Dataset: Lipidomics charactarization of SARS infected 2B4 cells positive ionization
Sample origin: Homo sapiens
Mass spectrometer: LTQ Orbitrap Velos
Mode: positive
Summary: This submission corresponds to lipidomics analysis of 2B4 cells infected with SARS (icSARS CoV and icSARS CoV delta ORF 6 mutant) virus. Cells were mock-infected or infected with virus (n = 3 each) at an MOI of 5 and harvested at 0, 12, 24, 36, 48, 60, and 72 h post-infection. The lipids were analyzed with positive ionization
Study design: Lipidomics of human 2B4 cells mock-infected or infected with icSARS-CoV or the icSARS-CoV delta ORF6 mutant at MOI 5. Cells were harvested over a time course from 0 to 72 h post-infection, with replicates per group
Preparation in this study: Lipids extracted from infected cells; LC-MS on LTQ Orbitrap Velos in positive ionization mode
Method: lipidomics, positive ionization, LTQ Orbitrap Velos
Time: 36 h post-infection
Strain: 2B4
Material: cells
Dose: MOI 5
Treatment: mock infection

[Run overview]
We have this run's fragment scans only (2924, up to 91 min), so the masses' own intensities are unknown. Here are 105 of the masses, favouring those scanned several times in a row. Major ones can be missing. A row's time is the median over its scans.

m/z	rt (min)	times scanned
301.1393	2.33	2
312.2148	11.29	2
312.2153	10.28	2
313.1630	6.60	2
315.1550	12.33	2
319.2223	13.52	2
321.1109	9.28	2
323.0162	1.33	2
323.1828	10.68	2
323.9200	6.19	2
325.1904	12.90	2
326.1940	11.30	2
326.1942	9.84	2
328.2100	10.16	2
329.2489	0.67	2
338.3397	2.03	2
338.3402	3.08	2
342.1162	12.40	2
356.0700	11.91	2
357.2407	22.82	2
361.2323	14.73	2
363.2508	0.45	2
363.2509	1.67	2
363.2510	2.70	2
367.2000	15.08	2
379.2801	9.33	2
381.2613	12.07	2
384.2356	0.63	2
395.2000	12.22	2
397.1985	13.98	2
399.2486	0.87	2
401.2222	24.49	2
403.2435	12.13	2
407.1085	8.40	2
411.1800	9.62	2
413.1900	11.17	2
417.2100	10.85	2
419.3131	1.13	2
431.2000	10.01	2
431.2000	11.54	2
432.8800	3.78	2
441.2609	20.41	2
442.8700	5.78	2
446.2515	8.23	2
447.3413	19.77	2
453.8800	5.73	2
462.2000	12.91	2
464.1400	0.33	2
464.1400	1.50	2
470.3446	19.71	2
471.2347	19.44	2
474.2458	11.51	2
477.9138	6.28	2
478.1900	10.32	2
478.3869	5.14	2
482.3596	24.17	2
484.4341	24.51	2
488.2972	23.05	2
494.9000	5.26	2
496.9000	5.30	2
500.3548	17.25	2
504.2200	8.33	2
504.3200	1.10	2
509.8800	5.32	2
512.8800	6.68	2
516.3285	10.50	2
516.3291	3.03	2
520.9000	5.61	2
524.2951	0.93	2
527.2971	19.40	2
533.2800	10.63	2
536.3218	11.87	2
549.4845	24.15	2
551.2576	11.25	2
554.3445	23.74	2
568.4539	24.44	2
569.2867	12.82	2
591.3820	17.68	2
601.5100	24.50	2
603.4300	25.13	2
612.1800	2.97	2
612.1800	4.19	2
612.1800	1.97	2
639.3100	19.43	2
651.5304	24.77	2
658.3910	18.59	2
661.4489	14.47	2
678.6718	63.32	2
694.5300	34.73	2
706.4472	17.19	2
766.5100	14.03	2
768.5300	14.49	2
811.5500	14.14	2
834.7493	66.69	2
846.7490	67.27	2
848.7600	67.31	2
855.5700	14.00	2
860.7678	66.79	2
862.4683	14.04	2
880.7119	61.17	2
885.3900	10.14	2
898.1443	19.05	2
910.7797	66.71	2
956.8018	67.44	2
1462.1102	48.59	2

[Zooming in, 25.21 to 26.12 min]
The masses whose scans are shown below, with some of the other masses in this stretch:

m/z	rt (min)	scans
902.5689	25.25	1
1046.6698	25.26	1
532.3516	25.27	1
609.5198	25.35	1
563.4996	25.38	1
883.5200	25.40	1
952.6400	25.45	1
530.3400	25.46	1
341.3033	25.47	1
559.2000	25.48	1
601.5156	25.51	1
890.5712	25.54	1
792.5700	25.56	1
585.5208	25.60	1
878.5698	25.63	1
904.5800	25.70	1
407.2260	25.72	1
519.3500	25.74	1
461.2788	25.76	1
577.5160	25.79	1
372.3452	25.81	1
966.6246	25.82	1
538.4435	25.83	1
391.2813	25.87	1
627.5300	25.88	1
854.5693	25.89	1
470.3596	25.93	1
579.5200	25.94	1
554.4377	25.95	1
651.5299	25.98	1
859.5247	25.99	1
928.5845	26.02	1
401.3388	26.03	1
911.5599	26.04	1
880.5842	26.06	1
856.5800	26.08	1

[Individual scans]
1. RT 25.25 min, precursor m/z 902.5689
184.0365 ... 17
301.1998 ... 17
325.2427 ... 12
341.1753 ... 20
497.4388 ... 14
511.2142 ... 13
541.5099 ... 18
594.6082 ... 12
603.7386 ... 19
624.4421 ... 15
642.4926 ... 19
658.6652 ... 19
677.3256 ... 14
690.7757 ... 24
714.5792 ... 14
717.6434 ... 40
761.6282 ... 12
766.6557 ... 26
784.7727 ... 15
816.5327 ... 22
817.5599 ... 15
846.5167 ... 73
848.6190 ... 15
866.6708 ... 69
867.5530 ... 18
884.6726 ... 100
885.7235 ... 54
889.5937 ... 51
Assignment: Tentative composition C47H85NO13P+. This scan alone may not settle the call.

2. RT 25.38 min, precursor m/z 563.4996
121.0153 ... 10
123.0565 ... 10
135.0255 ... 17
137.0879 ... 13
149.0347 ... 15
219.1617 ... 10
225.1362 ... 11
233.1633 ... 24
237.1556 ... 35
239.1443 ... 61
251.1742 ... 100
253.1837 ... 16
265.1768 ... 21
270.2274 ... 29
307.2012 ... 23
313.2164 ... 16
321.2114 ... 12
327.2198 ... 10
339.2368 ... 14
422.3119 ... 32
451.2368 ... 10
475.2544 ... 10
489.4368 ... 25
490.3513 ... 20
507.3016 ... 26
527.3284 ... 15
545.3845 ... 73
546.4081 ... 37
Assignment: Ion formula C36H67O4+; adduct and structure open. This scan alone may not settle the call.

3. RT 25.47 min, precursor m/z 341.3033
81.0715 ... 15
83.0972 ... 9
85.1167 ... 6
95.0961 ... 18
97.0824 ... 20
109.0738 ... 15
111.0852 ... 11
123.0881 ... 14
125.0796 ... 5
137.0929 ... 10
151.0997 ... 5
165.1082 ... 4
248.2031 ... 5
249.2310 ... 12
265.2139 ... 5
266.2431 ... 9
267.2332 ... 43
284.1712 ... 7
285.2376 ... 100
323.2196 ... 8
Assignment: Tentative composition C21H41O3+. Much of the strong signal is not assigned to this ion.

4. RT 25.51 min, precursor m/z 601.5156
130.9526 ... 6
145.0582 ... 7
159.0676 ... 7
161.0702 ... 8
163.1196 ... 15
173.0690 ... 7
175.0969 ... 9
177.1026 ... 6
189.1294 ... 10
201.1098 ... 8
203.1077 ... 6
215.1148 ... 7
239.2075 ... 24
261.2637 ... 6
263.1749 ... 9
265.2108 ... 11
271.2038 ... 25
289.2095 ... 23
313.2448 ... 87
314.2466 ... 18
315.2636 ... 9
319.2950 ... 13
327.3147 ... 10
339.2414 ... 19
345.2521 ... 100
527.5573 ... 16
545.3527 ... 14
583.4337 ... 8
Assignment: Tentative composition C39H69O4+. This scan alone may not settle the call. Much of the strong signal is not assigned to this ion.

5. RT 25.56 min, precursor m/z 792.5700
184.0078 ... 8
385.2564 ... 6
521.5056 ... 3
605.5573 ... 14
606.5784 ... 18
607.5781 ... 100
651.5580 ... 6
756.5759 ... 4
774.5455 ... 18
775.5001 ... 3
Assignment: Tentative composition C42H83NO10P+. This scan alone may not settle the call.
Fragment ions: 606.5784 C39H76NO3+; 605.5573 C36H78O4P+; 385.2564 C21H37O6+

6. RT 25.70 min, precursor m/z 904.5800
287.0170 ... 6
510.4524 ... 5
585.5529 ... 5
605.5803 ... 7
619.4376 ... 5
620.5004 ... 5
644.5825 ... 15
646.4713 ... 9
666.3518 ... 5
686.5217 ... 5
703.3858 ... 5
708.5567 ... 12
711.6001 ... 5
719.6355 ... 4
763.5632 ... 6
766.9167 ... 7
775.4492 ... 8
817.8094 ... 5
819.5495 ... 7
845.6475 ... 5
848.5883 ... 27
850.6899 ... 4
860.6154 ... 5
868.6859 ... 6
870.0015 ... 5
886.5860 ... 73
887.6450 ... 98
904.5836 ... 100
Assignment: Tentative composition C47H87NO13P+. This scan alone may not settle the call.

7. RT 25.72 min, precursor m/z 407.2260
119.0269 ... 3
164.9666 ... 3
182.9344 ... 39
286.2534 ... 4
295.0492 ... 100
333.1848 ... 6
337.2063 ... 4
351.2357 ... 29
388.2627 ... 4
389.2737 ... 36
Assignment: Tentative composition C20H39O4S2+. This scan alone may not settle the call. Much of the strong signal is not assigned to this ion.

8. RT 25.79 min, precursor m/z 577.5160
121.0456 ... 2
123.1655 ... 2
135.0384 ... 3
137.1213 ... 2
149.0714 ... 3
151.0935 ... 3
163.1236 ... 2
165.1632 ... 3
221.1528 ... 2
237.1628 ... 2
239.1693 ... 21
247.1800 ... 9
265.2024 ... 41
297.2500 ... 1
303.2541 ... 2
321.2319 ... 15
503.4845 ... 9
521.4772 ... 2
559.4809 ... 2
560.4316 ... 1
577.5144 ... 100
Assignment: Ion formula C37H69O4+; adduct and structure open. This scan alone may not settle the call.

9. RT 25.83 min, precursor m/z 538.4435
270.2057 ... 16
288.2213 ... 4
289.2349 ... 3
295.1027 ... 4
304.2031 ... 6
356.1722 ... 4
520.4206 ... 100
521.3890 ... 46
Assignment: Tentative composition C32H60NO5+. This scan alone may not settle the call.

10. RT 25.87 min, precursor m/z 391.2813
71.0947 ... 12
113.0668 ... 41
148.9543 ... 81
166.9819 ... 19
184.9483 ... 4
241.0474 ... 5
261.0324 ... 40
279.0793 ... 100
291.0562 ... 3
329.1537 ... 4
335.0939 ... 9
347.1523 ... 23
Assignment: Tentative composition C24H39O4+. This scan alone may not settle the call. Much of the strong signal is not assigned to this ion.

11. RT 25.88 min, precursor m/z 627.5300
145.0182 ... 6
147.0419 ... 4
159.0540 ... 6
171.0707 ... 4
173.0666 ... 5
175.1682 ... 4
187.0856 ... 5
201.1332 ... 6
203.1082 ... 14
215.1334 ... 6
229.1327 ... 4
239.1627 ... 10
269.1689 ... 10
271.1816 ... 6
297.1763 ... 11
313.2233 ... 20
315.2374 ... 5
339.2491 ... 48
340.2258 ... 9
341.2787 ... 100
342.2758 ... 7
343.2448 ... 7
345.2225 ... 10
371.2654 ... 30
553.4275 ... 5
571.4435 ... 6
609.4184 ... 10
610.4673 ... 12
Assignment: Tentative composition C41H71O4+. This scan alone may not settle the call. Much of the strong signal is not assigned to this ion.

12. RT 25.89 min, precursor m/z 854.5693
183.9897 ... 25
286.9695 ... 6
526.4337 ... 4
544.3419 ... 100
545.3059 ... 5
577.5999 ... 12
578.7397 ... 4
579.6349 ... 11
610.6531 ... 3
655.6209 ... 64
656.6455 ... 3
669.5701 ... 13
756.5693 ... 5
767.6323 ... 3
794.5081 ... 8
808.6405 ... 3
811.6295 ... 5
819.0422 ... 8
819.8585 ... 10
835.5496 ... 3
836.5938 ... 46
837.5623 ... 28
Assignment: Tentative composition C43H85NO13P+. This scan alone may not settle the call.

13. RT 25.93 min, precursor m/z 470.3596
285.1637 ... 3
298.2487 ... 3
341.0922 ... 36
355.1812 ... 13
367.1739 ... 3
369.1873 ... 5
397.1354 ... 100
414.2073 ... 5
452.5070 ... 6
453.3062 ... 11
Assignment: Ion formula C30H48NO3+; adduct and structure open. This scan alone may not settle the call. Much of the strong signal is not assigned to this ion.

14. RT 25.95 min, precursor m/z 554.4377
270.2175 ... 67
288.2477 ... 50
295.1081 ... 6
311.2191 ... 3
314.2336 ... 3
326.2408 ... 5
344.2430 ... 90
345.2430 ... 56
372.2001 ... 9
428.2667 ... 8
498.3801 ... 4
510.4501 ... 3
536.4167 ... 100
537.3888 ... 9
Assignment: Tentative composition C32H60NO6+. This scan alone may not settle the call.

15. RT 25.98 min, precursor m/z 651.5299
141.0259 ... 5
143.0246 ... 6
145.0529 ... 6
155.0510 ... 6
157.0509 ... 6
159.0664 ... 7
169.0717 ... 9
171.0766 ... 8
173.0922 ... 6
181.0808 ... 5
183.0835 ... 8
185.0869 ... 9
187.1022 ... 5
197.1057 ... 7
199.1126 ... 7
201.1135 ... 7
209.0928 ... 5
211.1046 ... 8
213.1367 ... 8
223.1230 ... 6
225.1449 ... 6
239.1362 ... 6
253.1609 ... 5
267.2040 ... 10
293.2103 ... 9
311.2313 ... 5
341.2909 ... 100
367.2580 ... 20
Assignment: Tentative composition C43H71O4+. This scan alone may not settle the call. Much of the strong signal is not assigned to this ion.

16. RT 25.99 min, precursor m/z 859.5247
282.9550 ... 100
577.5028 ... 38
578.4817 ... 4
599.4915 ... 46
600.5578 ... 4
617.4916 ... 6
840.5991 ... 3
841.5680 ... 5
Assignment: Tentative composition C43H81NaO13P+. This scan alone may not settle the call.

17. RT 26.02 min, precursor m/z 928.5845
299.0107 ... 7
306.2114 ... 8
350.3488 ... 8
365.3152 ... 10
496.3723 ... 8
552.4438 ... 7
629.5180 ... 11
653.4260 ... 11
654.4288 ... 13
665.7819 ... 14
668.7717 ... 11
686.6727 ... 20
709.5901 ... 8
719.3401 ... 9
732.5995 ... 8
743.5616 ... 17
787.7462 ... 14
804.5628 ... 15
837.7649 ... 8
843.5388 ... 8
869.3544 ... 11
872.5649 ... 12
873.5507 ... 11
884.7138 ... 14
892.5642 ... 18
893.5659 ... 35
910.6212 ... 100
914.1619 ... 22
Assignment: Tentative composition C49H87NO13P+. This scan alone may not settle the call. Much of the strong signal is not assigned to this ion.

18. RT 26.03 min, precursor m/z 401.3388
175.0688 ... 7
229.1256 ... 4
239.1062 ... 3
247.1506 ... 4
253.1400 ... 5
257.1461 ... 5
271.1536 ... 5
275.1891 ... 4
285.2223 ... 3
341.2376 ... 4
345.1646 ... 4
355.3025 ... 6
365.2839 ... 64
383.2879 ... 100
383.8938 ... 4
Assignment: Ion formula C27H45O2+; adduct and structure open. This scan alone may not settle the call. Much of the strong signal is not assigned to this ion.

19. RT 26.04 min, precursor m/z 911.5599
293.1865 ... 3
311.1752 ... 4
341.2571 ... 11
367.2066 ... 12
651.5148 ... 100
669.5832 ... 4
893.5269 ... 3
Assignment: Tentative composition C49H84O13P+. This scan alone may not settle the call.

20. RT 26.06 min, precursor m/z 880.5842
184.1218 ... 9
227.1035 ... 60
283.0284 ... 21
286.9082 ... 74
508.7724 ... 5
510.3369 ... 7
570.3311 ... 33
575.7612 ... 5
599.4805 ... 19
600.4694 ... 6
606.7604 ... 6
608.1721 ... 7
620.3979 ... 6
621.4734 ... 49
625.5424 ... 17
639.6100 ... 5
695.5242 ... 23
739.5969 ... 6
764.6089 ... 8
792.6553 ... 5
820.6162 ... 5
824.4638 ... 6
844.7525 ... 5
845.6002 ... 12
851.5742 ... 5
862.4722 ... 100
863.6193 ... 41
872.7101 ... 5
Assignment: Tentative composition C45H87NO13P+. This scan alone may not settle the call.

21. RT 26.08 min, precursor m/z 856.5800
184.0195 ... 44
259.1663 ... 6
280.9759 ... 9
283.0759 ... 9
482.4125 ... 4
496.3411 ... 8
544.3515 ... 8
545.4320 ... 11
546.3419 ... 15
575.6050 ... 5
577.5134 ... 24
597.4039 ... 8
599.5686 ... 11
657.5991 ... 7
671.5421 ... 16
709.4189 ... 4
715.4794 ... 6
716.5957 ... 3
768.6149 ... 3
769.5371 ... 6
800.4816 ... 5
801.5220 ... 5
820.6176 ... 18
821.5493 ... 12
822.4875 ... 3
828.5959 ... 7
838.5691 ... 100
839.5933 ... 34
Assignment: Tentative composition C50H83NO8P+. This scan alone may not settle the call.
Fragment ions: 838.5691 C50H81NO7P+; 821.5493 C50H78O7P+; 597.4039 C37H58O4P+; 577.5134 C37H69O4+; 544.3515 C32H51NO4P+; 496.3411 C31H46NO4+; 283.0759 C20H11O2+; 259.1663 C17H23O2+

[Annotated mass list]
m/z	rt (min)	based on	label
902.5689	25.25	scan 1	tentatively C47H85NO13P+
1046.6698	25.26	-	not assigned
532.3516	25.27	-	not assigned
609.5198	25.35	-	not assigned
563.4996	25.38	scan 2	probably C36H67O4+
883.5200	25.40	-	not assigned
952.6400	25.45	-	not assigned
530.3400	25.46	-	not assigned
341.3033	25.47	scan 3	tentatively C21H41O3+ (the spectrum may be mixed)
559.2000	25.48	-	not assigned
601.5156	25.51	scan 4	tentatively C39H69O4+ (the spectrum may be mixed)
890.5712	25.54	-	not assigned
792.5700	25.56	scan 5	tentatively C42H83NO10P+
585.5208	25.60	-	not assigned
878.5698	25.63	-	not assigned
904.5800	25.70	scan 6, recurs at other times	tentatively C47H87NO13P+ (perhaps background, or a peak's tail)
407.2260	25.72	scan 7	tentatively C20H39O4S2+ (the spectrum may be mixed)
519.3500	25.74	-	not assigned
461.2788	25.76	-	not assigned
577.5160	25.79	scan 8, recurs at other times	probably C37H69O4+ (perhaps background, or a peak's tail)
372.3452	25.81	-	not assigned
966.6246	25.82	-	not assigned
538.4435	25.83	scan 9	tentatively C32H60NO5+
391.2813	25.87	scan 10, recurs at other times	tentatively C24H39O4+ (the spectrum may be mixed) (perhaps background, or a peak's tail)
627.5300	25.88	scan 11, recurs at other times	tentatively C41H71O4+ (the spectrum may be mixed) (perhaps background, or a peak's tail)
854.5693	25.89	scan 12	tentatively C43H85NO13P+
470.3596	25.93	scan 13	probably C30H48NO3+ (the spectrum may be mixed)
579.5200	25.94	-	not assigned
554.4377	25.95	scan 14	tentatively C32H60NO6+
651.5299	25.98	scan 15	tentatively C43H71O4+ (the spectrum may be mixed)
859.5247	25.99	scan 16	tentatively C43H81NaO13P+
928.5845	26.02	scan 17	tentatively C49H87NO13P+ (the spectrum may be mixed)
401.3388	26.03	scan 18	probably C27H45O2+ (the spectrum may be mixed)
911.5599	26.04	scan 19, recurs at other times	tentatively C49H84O13P+ (perhaps background, or a peak's tail)
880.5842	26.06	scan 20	tentatively C45H87NO13P+
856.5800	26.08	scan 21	tentatively C50H83NO8P+